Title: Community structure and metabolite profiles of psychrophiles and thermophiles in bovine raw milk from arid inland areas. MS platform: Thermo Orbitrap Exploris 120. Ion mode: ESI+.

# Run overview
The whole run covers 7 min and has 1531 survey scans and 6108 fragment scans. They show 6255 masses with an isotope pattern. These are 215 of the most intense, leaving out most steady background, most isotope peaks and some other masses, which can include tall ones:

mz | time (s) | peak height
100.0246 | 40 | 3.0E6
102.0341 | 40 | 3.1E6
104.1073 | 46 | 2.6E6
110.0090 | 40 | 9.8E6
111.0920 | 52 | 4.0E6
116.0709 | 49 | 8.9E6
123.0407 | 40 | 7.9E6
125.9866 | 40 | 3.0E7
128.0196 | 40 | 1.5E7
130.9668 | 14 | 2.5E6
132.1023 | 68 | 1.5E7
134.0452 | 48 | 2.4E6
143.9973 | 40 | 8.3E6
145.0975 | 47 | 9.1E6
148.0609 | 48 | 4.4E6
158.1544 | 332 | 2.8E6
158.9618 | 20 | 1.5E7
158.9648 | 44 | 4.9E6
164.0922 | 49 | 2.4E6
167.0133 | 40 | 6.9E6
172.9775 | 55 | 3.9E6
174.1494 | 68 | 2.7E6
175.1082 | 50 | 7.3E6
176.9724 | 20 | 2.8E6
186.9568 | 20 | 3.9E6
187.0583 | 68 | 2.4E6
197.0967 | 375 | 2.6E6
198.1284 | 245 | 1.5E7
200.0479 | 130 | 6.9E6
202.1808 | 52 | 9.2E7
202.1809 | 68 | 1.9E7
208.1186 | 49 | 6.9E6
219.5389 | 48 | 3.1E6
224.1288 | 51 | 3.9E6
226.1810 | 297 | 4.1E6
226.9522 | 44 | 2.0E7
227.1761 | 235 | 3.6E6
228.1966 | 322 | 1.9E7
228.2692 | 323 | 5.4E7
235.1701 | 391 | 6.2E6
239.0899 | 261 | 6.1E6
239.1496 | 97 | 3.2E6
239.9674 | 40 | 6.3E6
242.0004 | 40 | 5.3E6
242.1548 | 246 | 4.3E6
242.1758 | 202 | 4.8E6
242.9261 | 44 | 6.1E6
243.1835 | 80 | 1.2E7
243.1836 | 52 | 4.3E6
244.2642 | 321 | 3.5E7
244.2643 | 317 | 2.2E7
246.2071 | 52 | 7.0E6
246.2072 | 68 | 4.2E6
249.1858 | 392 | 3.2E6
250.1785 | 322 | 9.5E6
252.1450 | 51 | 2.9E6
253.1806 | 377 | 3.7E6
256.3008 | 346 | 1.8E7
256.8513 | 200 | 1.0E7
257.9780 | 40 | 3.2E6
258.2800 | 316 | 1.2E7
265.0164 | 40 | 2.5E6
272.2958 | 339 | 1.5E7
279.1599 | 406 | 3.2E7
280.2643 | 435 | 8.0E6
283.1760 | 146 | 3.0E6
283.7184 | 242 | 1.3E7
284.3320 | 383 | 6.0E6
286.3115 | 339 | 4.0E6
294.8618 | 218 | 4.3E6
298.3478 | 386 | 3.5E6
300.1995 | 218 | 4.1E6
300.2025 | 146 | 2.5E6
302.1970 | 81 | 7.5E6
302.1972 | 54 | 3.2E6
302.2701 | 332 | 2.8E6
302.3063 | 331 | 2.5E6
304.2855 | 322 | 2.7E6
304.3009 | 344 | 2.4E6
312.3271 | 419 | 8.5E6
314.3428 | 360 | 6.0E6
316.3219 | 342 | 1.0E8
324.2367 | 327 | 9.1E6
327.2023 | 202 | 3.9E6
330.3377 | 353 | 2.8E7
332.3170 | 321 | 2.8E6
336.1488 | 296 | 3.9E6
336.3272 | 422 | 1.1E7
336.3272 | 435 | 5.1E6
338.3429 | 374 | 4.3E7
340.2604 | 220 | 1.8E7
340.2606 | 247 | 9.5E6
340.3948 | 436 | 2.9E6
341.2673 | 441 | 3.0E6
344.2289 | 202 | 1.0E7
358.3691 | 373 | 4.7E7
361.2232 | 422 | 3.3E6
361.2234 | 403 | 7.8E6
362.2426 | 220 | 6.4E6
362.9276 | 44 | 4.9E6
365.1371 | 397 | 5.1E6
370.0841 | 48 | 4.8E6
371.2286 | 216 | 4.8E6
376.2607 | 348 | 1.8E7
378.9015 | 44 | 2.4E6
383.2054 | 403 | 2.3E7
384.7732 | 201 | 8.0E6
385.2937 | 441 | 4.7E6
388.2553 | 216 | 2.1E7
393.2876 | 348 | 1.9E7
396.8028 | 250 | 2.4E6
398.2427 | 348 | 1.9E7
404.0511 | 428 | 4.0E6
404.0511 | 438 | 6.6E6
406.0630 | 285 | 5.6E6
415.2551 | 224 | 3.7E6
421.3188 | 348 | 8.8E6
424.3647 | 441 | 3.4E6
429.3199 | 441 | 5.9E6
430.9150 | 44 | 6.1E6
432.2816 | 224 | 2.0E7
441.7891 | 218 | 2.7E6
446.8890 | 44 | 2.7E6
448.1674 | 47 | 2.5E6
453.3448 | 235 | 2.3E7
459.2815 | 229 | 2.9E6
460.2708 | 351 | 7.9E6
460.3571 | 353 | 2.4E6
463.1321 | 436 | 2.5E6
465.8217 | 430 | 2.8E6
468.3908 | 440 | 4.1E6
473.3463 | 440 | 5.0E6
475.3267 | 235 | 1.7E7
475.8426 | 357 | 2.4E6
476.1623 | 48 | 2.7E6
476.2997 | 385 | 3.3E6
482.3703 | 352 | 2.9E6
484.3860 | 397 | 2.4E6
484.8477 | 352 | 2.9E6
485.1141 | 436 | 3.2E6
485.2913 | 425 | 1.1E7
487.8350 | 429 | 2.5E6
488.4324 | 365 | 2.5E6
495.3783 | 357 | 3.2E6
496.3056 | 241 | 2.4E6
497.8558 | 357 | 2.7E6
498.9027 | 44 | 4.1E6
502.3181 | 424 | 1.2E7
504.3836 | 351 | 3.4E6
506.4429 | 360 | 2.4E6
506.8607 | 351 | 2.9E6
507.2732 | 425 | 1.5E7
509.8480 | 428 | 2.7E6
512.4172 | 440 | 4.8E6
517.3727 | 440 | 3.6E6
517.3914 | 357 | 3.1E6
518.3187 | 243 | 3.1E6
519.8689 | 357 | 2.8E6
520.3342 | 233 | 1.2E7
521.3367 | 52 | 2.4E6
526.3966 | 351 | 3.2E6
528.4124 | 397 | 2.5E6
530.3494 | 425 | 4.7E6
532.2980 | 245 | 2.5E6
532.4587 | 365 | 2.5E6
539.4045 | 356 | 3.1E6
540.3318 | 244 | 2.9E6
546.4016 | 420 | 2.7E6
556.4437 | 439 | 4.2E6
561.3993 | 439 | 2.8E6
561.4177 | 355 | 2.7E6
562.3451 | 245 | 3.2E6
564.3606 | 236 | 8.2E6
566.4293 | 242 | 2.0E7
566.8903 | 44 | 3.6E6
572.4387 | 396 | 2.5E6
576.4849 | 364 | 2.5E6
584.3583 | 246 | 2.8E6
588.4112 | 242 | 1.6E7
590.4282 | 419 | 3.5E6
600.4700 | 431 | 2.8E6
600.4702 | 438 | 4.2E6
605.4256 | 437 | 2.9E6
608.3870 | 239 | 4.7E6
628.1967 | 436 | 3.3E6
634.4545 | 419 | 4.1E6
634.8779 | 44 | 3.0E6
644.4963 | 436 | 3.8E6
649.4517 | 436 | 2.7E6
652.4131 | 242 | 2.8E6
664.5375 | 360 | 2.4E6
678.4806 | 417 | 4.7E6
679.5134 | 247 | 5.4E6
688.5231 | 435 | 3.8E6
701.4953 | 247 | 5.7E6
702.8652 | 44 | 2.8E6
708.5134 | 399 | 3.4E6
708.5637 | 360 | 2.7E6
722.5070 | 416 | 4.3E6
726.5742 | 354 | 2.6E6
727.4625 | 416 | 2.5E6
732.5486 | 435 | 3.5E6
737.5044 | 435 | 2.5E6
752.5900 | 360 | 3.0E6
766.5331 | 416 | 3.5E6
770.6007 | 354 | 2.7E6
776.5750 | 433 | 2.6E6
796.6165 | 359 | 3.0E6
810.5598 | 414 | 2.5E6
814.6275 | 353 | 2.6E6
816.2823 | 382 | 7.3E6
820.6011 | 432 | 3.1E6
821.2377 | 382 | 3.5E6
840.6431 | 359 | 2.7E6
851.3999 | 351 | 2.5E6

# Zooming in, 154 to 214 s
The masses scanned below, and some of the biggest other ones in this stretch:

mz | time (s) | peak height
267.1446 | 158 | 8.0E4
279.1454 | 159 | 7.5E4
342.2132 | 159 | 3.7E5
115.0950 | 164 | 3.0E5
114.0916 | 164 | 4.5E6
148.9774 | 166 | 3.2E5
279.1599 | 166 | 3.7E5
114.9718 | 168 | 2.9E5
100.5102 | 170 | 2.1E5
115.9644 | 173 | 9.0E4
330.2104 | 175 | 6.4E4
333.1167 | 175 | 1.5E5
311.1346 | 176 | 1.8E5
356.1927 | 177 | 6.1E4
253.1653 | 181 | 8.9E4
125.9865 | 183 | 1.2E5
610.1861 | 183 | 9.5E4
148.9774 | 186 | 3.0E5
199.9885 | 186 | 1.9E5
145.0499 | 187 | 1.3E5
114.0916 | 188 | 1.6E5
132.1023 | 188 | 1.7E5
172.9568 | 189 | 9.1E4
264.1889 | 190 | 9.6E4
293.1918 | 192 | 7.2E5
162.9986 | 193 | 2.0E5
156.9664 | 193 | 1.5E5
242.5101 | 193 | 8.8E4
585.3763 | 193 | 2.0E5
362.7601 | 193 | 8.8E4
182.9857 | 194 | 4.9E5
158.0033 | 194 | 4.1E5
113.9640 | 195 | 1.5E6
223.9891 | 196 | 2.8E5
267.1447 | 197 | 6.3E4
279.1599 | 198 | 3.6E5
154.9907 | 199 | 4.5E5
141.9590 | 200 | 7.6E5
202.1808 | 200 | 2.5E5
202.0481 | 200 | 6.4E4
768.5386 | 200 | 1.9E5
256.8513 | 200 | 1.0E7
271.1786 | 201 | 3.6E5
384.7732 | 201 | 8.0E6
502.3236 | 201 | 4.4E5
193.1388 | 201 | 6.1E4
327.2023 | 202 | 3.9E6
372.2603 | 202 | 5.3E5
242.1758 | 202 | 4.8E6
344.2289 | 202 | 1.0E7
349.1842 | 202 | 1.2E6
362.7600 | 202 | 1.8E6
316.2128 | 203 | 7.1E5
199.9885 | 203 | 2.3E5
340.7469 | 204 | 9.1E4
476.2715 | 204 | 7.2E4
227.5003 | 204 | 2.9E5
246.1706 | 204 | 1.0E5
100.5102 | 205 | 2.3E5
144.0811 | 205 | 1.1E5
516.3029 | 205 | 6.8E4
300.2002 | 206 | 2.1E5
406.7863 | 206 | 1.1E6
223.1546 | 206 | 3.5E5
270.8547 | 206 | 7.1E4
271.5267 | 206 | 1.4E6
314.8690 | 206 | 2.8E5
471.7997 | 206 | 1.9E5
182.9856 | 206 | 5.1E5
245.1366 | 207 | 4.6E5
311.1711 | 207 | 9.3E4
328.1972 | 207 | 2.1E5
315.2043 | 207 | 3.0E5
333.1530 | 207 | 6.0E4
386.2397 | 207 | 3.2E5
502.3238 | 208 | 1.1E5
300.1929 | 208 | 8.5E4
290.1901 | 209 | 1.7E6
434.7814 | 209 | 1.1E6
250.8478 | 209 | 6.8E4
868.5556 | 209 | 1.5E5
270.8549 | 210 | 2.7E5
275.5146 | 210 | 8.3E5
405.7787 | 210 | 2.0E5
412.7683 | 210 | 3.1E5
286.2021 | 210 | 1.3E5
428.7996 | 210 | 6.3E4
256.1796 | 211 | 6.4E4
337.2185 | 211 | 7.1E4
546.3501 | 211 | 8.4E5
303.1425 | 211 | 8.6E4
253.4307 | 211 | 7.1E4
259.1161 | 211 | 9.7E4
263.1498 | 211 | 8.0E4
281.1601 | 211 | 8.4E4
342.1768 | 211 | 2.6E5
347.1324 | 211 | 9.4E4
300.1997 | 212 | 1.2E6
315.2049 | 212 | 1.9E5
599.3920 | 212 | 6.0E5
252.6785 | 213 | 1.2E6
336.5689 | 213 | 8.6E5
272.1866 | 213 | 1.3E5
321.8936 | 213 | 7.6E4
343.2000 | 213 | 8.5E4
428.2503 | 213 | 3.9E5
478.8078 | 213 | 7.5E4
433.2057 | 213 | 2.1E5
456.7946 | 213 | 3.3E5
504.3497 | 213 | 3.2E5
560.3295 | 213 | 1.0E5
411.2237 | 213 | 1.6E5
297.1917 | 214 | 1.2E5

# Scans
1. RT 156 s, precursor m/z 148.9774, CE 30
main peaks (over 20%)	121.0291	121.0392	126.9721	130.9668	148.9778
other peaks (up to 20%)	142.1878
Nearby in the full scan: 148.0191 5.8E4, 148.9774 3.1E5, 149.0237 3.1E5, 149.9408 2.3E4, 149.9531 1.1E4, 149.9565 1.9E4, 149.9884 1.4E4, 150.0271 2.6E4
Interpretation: Reads as iron adduct ion (FeC3H6N2Na+). This scan alone may not settle the call. Confidence 0.94. The spectrum may be mixed.

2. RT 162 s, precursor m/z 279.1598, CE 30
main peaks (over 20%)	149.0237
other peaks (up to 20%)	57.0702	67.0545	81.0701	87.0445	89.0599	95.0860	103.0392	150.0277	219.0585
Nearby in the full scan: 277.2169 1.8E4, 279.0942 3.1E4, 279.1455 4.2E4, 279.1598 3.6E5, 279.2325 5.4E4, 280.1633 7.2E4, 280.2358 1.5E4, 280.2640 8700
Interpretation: Level 3: C16H22O4 | [M+H]+ | Dibutyl phthalate or isomer | CCCCOC(=O)c1ccccc1C(=O)OCCCC The spectrum does not separate it from Diisobutyl phthalate (CC(C)COC(=O)c1ccccc1C(=O)OCC(C)C). Belongs to Benzene and substituted derivatives.
Assigned peaks:
- 57.0702 C4H9+
- 67.0545 C5H7+
- 81.0701 C6H9+
- 95.0860 C7H11+
- 149.0237 C8H5O3+

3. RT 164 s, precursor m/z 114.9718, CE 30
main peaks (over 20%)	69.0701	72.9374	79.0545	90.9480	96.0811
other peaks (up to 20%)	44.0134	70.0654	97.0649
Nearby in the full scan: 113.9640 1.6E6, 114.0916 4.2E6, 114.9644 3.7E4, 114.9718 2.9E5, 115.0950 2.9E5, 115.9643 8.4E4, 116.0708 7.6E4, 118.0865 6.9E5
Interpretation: Reads as inorganic or metal-containing ion. This scan alone may not settle the call. Confidence 0.78. The spectrum may be mixed.

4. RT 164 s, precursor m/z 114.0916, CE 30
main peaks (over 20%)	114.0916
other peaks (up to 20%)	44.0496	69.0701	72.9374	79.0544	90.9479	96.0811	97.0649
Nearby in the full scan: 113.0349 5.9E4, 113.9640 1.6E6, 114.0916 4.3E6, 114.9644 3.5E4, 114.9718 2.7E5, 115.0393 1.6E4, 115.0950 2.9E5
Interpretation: Likely formula C6H11NO ([M+H]+, ion C6H12NO+).

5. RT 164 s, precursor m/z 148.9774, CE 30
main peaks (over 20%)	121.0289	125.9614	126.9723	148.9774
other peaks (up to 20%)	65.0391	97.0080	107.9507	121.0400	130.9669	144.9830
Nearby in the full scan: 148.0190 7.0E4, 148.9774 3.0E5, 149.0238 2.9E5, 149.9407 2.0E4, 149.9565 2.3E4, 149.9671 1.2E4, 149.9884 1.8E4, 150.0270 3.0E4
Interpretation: Reads as iron adduct ion (FeC3H6N2Na+). This scan alone may not settle the call. Confidence 0.94.

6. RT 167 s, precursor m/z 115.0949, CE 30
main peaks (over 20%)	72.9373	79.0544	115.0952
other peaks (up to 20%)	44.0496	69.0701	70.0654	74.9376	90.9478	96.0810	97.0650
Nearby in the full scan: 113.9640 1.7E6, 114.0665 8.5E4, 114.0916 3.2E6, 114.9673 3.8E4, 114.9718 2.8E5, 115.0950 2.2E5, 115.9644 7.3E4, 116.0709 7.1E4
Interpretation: Tentative composition C6H12NO+. The selected precursor is its M+1 isotope peak. Confidence 0.68. The spectrum may be mixed.

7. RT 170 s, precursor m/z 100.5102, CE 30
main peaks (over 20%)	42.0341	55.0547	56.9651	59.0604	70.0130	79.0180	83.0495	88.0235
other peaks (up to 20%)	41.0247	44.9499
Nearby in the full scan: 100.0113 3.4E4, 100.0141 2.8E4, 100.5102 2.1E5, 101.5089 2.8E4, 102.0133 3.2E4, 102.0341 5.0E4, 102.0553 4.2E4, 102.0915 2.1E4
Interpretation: Unassigned.

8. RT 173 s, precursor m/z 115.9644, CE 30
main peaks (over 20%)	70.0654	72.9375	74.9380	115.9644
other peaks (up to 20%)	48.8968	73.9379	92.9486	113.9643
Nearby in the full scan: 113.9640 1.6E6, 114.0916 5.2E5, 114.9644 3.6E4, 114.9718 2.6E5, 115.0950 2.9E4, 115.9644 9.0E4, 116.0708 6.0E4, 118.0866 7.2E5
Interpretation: Reads as inorganic or metal-containing ion. This scan alone may not settle the call. Confidence 0.78.

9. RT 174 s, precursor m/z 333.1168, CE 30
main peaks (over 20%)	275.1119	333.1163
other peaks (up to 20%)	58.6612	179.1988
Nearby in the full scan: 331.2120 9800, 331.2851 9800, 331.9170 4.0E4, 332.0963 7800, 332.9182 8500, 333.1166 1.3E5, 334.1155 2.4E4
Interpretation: The ion is C12H22NaO9+. This ion alone may not settle the call. Confidence 0.91.
Assigned peaks:
- 275.1119 C10H20NaO7+ (loss of C2H2O2)
- 333.1163 precursor

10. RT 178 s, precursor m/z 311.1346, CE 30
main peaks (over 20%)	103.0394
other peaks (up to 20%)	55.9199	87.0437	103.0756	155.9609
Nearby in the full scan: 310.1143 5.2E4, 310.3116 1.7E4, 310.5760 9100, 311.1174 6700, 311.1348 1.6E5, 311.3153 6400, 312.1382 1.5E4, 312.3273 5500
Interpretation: The ion is C12H23O9+. Confidence 0.96.
Assigned peaks:
- 87.0437 C4H7O2+
- 103.0394 C4H7O3+
- 103.0756 C5H11O2+

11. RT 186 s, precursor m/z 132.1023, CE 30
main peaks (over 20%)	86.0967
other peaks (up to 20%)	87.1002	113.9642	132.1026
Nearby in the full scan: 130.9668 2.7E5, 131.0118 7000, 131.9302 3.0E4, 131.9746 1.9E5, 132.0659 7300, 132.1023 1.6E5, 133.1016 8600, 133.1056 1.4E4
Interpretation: Likely formula C6H13NO2 ([M+H]+, ion C6H14NO2+). Confidence 0.97. Likely class: Carboxylic acids and derivatives.
Chance of each structure for C6H13NO2 [M+H]+:
- 2-(propylamino)propanoic acid, CCCNC(C)C(=O)O (0.05)
- Leucine, CC(C)CC(N)C(=O)O (0.05)
- something else (0.90)
Assigned peaks:
- 86.0967 C5H12N+ (loss of CH2O2)
- 132.1026 precursor

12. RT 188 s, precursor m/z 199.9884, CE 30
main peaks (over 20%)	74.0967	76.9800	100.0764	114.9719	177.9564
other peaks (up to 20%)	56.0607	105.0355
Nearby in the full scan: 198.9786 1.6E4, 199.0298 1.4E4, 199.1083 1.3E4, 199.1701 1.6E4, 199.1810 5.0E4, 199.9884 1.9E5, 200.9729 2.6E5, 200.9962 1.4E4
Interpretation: Reads as iron adduct ion (FeC5H8N2O3+). This scan alone may not settle the call. Confidence 0.93.

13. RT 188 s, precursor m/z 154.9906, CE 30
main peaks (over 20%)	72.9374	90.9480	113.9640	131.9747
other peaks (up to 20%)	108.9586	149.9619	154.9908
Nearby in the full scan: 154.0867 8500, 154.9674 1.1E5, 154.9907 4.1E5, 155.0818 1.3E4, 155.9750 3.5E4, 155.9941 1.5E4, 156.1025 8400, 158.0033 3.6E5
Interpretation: Reads as inorganic or metal-containing ion. Confidence 0.80.

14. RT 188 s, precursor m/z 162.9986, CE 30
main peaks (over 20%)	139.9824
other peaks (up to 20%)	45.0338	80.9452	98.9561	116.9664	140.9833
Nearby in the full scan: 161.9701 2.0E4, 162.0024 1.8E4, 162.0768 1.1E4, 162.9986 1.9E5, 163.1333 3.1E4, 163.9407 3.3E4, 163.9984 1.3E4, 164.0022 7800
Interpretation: Reads as inorganic or metal-containing ion. Confidence 0.80.

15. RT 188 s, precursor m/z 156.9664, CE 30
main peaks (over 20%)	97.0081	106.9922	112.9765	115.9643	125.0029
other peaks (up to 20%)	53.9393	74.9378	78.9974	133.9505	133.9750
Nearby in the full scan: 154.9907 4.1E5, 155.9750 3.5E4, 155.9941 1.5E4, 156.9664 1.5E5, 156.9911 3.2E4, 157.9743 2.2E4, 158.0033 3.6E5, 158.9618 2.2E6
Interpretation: Reads as inorganic or metal-containing ion. Confidence 0.80.

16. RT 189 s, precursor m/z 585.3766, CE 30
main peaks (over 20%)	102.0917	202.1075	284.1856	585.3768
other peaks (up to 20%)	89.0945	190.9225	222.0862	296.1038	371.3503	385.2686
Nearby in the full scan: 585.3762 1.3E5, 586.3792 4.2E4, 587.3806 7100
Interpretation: Tentative composition C30H53N2O9+. This scan alone may not settle the call. Confidence 0.73.
Assigned peaks:
- 102.0917 C5H12NO+
- 202.1075 C9H16NO4+
- 284.1856 C15H26NO4+
- 585.3768 precursor

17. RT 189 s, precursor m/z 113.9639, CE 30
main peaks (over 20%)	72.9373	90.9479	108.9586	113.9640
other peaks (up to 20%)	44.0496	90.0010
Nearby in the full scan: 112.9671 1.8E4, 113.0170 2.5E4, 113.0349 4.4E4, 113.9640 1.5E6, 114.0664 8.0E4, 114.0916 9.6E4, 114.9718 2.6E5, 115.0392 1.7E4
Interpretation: Reads as iron adduct ion (FeC2H4NO+). Confidence 0.97.

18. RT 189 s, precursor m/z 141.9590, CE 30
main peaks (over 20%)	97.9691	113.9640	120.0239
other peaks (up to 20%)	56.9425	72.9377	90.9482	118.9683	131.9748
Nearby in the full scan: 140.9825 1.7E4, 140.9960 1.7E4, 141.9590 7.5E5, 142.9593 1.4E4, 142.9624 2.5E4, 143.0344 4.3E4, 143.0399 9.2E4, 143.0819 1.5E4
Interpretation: Reads as inorganic or metal-containing ion. Confidence 0.80.

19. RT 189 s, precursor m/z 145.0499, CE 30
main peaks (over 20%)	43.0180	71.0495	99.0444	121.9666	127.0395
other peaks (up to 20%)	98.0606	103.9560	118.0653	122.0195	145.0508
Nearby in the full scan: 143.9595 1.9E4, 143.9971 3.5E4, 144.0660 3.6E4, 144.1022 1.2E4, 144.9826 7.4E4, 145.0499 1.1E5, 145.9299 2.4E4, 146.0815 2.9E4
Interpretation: The ion is C6H9O4+. Confidence 0.99.
Assigned peaks:
- 43.0180 C2H3O+
- 71.0495 C4H7O+ (loss of C2H2O3)
- 99.0444 C5H7O2+ (loss of CH2O2)
- 127.0395 C6H7O3+ (loss of H2O)
- 145.0508 precursor

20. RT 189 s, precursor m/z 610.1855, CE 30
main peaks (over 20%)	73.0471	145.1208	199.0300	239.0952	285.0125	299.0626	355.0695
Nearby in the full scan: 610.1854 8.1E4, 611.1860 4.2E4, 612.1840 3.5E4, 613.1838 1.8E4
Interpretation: Reads as siloxane background ion. Confidence 0.95.

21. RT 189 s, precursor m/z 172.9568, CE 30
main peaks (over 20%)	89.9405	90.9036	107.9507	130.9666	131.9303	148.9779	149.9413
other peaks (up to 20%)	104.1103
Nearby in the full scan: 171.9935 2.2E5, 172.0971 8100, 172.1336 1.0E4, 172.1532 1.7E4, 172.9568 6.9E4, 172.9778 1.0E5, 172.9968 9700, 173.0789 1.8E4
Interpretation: Reads as inorganic or metal-containing ion. Confidence 0.80. The spectrum may be mixed.

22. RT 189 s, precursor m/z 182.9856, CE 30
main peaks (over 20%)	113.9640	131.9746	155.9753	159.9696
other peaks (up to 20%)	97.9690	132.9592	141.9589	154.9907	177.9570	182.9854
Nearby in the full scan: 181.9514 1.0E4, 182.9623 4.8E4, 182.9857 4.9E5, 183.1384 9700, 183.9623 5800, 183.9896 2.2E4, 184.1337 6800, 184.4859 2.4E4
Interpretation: Reads as inorganic or metal-containing ion. Confidence 0.80.

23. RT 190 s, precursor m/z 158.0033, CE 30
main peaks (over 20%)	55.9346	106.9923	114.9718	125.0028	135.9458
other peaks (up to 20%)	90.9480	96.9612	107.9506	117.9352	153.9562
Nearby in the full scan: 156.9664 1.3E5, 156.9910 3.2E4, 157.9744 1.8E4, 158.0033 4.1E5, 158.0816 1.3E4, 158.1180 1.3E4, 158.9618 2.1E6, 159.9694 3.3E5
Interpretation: Reads as inorganic or metal-containing ion. Confidence 0.80.

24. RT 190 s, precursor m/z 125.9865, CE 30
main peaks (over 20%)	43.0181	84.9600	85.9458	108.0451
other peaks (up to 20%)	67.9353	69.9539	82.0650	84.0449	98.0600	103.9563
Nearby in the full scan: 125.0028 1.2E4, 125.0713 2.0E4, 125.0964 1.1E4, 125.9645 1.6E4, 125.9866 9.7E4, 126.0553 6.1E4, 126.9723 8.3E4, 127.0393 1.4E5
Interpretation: Reads as inorganic or metal-containing ion. Confidence 0.80.

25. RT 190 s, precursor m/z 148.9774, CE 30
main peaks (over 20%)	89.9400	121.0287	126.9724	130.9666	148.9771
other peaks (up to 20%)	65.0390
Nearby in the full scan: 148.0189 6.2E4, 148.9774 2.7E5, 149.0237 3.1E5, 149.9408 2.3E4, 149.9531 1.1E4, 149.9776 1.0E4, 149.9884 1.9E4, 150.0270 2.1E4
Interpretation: Reads as iron adduct ion (FeC3H6N2Na+). Confidence 0.96. The spectrum may be mixed.

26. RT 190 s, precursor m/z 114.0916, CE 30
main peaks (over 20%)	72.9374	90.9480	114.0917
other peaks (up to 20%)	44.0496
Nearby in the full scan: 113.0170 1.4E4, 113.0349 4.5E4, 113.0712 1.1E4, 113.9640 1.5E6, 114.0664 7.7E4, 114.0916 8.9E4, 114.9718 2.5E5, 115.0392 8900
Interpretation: Tentative composition C6H12NO+. Much of the strong signal is not assigned to this ion. The spectrum may be mixed.

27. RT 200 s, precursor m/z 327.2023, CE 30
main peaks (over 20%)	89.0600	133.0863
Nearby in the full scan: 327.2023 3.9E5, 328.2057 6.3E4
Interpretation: C14H30O8, seen as [M+H]+; assigned to heptaethylene glycol, OCCOCCOCCOCCOCCOCCOCCO. Confidence 0.97.
Chance of each structure for C14H30O8 [M+H]+:
- heptaethylene glycol, OCCOCCOCCOCCOCCOCCOCCO (0.97)
- something else (0.03)
Assigned peaks:
- 89.0600 C4H9O2+
- 133.0863 C6H13O3+

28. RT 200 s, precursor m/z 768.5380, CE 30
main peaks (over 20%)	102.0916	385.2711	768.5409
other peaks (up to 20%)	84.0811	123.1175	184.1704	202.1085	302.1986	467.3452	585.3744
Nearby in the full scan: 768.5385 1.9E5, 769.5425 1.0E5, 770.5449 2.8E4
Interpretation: By mass alone: 123.1175 C9H15+, 102.0916 C5H12NO+, 84.0811 C5H10N+.

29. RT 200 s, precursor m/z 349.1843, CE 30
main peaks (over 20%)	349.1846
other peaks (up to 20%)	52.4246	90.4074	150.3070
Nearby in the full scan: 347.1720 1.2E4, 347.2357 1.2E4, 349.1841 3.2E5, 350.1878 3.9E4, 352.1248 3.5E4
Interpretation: Elutes with scan 27, and together they fit one molecule, C14H30O8, as [M+H]+ there and [M+Na]+ here. So this ion is probably C14H30NaO8+.

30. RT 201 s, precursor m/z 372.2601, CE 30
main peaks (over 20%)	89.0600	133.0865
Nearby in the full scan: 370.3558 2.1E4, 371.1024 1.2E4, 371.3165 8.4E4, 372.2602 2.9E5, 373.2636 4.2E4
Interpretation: Likely formula C16H34O8 ([M+NH4]+, ion C16H38NO8+). Confidence 0.98. Likely class: Organooxygen compounds.
Assigned peaks:
- 89.0600 C4H9O2+
- 133.0865 C6H13O3+

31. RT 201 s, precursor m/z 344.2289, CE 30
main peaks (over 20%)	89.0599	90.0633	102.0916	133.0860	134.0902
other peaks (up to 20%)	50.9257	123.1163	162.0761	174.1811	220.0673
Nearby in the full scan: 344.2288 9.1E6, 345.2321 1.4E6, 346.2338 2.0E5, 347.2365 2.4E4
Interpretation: Elutes with scan 27, and the two masses fit one molecule, C14H30O8, as [M+H]+ there and [M+NH4]+ here. That would make the ion C14H34NO8+.
Assigned peaks:
- 89.0599 C4H9O2+
- 123.1163 C9H15+
- 133.0860 C6H13O3+
- 162.0761 C6H12NO4+

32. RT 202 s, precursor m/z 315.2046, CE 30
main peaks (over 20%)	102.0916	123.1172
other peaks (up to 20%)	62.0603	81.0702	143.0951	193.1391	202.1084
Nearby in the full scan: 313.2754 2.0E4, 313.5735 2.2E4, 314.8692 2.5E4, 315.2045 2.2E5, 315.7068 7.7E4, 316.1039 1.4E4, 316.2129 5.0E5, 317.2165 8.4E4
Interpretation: By mass alone: 123.1172 C9H15+, 102.0916 C5H12NO+, 81.0702 C6H9+, 62.0603 C2H8NO+.

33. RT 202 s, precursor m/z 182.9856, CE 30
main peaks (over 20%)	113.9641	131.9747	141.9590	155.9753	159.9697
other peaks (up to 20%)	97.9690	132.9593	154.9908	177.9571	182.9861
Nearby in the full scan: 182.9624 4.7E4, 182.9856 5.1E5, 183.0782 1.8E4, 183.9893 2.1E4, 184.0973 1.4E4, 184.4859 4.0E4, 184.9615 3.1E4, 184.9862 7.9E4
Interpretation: Reads as inorganic or metal-containing ion. Confidence 0.80.

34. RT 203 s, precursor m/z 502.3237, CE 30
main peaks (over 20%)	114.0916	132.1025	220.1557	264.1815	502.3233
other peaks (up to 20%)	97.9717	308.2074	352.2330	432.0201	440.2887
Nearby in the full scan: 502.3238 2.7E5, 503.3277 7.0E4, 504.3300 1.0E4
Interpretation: Tentative composition C22H48NO11+. Confidence 0.67.
Assigned peaks:
- 114.0916 C6H12NO+
- 132.1025 C6H14NO2+
- 220.1557 C10H22NO4+
- 264.1815 C12H26NO5+
- 308.2074 C14H30NO6+
- 502.3233 precursor

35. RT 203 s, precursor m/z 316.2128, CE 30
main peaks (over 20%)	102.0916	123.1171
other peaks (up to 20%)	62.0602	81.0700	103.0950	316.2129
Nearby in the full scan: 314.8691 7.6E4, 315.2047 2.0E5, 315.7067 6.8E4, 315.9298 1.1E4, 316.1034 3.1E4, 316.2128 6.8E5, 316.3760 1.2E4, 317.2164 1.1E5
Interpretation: Likely formula C16H29NO5 ([M+H]+, ion C16H30NO5+). Confidence 0.90. Likely class: Fatty Acyls.
Chance of each structure for C16H29NO5 [M+H]+:
- COC(=O)CCC(=O)OCCN1C(C)(C)CC(O)CC1(C)C (0.11)
- CC1(C)CC(OC(=O)CCCC(=O)O)CC(C)(C)N1CCO (in silico) (0.03)
- COC(=O)CCC(=O)OC1CC(C)(C)N(CCO)C(C)(C)C1 (in silico) (0.03)
- something else (0.83)
Assigned peaks:
- 62.0602 C2H8NO+
- 81.0700 C6H9+
- 102.0916 C5H12NO+
- 123.1171 C9H15+
- 316.2129 precursor

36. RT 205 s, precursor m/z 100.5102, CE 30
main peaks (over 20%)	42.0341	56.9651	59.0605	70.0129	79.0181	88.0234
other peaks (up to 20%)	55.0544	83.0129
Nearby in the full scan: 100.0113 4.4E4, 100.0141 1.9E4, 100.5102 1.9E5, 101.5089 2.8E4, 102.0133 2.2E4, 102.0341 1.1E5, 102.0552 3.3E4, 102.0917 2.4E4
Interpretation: No annotation.

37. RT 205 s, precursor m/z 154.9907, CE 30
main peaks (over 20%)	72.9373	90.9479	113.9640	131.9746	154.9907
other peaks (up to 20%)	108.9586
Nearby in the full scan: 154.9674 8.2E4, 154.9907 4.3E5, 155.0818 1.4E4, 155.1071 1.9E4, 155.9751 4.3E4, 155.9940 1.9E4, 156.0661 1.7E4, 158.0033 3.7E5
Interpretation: Reads as inorganic or metal-containing ion. Confidence 0.80.

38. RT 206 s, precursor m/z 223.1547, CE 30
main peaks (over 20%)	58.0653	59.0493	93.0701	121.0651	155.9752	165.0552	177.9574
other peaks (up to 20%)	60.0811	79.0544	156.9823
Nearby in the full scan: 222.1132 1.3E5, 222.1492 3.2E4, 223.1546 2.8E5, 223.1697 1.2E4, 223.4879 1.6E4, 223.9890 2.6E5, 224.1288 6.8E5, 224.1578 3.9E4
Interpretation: Tentative composition C10H23O5+. Much of the strong signal is not assigned to this ion.

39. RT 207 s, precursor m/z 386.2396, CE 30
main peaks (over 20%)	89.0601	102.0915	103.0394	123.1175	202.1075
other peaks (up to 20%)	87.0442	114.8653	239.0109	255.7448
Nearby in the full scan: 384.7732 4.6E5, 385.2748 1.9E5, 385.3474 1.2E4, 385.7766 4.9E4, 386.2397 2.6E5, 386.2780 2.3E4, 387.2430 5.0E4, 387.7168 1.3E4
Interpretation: Tentative composition C16H36NO9+. This spectrum alone may not be enough to confirm it. Confidence 0.84.
Assigned peaks:
- 87.0442 C4H7O2+
- 89.0601 C4H9O2+
- 103.0394 C4H7O3+
- 123.1175 C9H15+
- 202.1075 C9H16NO4+

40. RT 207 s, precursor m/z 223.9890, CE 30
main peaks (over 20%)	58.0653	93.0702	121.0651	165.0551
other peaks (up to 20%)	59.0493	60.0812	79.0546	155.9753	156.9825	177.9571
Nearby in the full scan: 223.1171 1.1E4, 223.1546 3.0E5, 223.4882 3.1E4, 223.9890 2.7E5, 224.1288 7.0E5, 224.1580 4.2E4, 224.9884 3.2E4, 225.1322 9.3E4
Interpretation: Not annotated. The spectrum may be mixed.

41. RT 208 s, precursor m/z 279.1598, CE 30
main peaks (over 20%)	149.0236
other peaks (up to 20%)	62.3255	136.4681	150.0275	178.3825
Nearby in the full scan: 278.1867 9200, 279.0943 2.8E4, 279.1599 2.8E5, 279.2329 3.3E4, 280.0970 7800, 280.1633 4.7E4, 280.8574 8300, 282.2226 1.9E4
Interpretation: The ion is C16H23O4+. Confidence 0.95. Likely class: Benzene and substituted derivatives. This scan alone may not settle the call.
Chance of each structure for C16H22O4 [M+H]+:
- Dibutyl phthalate, CCCCOC(=O)c1ccccc1C(=O)OCCCC (0.24)
- Diisobutyl phthalate, CC(C)COC(=O)c1ccccc1C(=O)OCC(C)C (0.03)
- Octyl hydrogen phthalate, CCCCCCCCOC(=O)c1ccccc1C(=O)O (0.03)
- something else (0.70)
Assigned peaks:
- 149.0236 C8H5O3+

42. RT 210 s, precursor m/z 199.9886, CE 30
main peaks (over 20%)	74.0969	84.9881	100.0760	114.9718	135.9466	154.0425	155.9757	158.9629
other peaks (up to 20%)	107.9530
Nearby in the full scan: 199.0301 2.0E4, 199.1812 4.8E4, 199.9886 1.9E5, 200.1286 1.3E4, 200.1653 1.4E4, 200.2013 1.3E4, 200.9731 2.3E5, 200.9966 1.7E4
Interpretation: Reads as metal adduct ion. Confidence 0.54.

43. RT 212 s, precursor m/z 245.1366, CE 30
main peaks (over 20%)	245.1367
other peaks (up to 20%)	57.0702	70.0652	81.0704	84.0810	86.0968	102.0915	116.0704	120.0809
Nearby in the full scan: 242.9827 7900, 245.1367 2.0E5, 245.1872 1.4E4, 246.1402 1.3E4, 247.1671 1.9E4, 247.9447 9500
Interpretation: By mass alone: 120.0809 C8H10N+, 102.0915 C5H12NO+, 86.0968 C5H12N+, 84.0810 C5H10N+, 81.0704 C6H9+, 70.0652 C4H8N+, 57.0702 C4H9+.

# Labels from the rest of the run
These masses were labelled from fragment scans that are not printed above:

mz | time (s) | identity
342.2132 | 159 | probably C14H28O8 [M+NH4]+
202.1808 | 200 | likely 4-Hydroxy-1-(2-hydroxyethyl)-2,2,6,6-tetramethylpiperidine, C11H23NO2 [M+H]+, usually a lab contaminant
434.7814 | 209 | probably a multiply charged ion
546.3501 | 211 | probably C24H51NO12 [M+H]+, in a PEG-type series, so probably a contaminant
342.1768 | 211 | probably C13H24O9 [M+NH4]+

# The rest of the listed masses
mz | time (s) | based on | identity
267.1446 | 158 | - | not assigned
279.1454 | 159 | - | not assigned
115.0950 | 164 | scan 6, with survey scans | probably an isotope peak of 114.0916
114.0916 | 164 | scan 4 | probably C6H11NO [M+H]+
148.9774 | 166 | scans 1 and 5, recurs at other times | probably an iron adduct ion (perhaps background, or a peak's tail)
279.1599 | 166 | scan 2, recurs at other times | tentatively Dibutyl phthalate or an isomer, C16H22O4 [M+H]+, usually a lab contaminant (perhaps background, or a peak's tail)
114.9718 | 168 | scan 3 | probably an inorganic or metal-containing ion
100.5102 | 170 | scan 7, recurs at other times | not assigned (perhaps background, or a peak's tail)
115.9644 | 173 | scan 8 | probably an inorganic or metal-containing ion
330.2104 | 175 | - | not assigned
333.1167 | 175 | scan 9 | probably C12H22NaO9+
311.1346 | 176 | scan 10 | C12H23O9+
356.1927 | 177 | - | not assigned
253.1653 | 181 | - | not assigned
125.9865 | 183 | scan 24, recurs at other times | probably an inorganic or metal-containing ion (perhaps background, or a peak's tail)
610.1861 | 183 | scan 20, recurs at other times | probably a siloxane background ion (perhaps background, or a peak's tail)
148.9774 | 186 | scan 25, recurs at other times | probably an iron adduct ion (perhaps background, or a peak's tail)
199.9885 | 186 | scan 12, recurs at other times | probably an iron adduct ion (perhaps background, or a peak's tail)
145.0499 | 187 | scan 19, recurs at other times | C6H9O4+ (perhaps background, or a peak's tail)
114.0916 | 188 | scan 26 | tentatively C6H12NO+ (the spectrum may be mixed)
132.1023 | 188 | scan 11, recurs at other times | probably C6H13NO2 [M+H]+ (perhaps background, or a peak's tail)
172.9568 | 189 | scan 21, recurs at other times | probably an inorganic or metal-containing ion (perhaps background, or a peak's tail)
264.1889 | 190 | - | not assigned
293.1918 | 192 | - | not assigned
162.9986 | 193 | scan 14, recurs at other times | probably an inorganic or metal-containing ion (perhaps background, or a peak's tail)
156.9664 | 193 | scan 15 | probably an inorganic or metal-containing ion
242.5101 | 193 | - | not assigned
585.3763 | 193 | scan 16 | tentatively C30H53N2O9+
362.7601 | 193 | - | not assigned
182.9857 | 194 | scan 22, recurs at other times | probably an inorganic or metal-containing ion (perhaps background, or a peak's tail)
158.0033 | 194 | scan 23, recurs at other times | probably an inorganic or metal-containing ion (perhaps background, or a peak's tail)
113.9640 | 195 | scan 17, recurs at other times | probably an iron adduct ion (perhaps background, or a peak's tail)
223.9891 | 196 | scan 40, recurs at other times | not assigned (perhaps background, or a peak's tail)
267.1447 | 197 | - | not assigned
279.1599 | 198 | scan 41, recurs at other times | probably C16H23O4+ (perhaps background, or a peak's tail)
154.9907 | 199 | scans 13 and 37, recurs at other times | probably an inorganic or metal-containing ion (perhaps background, or a peak's tail)
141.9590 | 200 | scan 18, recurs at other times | probably an inorganic or metal-containing ion (perhaps background, or a peak's tail)
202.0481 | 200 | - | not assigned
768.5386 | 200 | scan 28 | not assigned
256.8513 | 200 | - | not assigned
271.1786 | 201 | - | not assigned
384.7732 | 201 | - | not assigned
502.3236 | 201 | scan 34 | tentatively C22H48NO11+, in a PEG-type series, so probably a contaminant
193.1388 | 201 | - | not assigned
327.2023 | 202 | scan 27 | heptaethylene glycol, C14H30O8 [M+H]+, usually a lab contaminant
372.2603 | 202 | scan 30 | probably C16H34O8 [M+NH4]+
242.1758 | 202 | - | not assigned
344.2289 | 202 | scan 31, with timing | probably [M+NH4]+ of the molecule that gives 327.2023 (heptaethylene glycol), usually a lab contaminant
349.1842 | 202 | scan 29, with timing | probably [M+Na]+ of the molecule that gives 327.2023 (heptaethylene glycol), usually a lab contaminant
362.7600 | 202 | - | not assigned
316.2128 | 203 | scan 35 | probably C16H29NO5 [M+H]+
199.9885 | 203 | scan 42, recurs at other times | probably a metal adduct ion (perhaps background, or a peak's tail)
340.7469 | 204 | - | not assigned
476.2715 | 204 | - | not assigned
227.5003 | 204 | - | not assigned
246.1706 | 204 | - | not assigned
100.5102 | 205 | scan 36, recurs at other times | not assigned (perhaps background, or a peak's tail)
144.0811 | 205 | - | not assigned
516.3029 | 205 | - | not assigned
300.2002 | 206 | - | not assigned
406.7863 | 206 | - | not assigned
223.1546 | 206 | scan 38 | tentatively C10H23O5+ (the spectrum may be mixed)
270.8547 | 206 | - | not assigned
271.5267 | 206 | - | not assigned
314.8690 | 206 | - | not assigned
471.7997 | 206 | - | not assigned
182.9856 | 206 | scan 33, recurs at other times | probably an inorganic or metal-containing ion (perhaps background, or a peak's tail)
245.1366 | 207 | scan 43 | not assigned
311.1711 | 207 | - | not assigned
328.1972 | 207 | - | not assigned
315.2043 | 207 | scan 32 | not assigned
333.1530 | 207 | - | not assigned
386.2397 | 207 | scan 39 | tentatively C16H36NO9+
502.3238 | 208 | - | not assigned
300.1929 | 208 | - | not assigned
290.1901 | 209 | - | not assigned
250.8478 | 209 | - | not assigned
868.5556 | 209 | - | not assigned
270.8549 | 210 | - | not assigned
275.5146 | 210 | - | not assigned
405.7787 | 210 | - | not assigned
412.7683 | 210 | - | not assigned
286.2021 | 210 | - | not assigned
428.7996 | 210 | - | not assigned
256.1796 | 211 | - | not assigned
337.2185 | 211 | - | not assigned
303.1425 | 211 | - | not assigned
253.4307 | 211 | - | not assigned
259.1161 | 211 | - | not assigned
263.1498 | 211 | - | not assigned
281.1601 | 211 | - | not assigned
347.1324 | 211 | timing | probably [M+Na]+ of the molecule that gives 342.1768 (C13H24O9)
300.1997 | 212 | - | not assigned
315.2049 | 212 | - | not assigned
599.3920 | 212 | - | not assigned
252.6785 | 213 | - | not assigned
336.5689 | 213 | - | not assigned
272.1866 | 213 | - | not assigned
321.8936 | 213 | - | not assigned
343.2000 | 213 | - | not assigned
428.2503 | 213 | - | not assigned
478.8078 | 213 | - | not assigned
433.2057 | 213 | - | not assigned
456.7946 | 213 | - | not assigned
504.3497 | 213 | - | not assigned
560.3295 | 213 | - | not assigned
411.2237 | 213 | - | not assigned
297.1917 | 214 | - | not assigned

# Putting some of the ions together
- At 202 s, 3 masses probably come from one molecule, heptaethylene glycol (C14H30O8), usually a lab contaminant: 327.2023 [M+H]+, 349.1842 [M+Na]+ and 344.2289 [M+NH4]+.
- At 211 s, 2 masses probably come from one molecule, C13H24O9: 342.1768 [M+NH4]+ and 347.1324 [M+Na]+.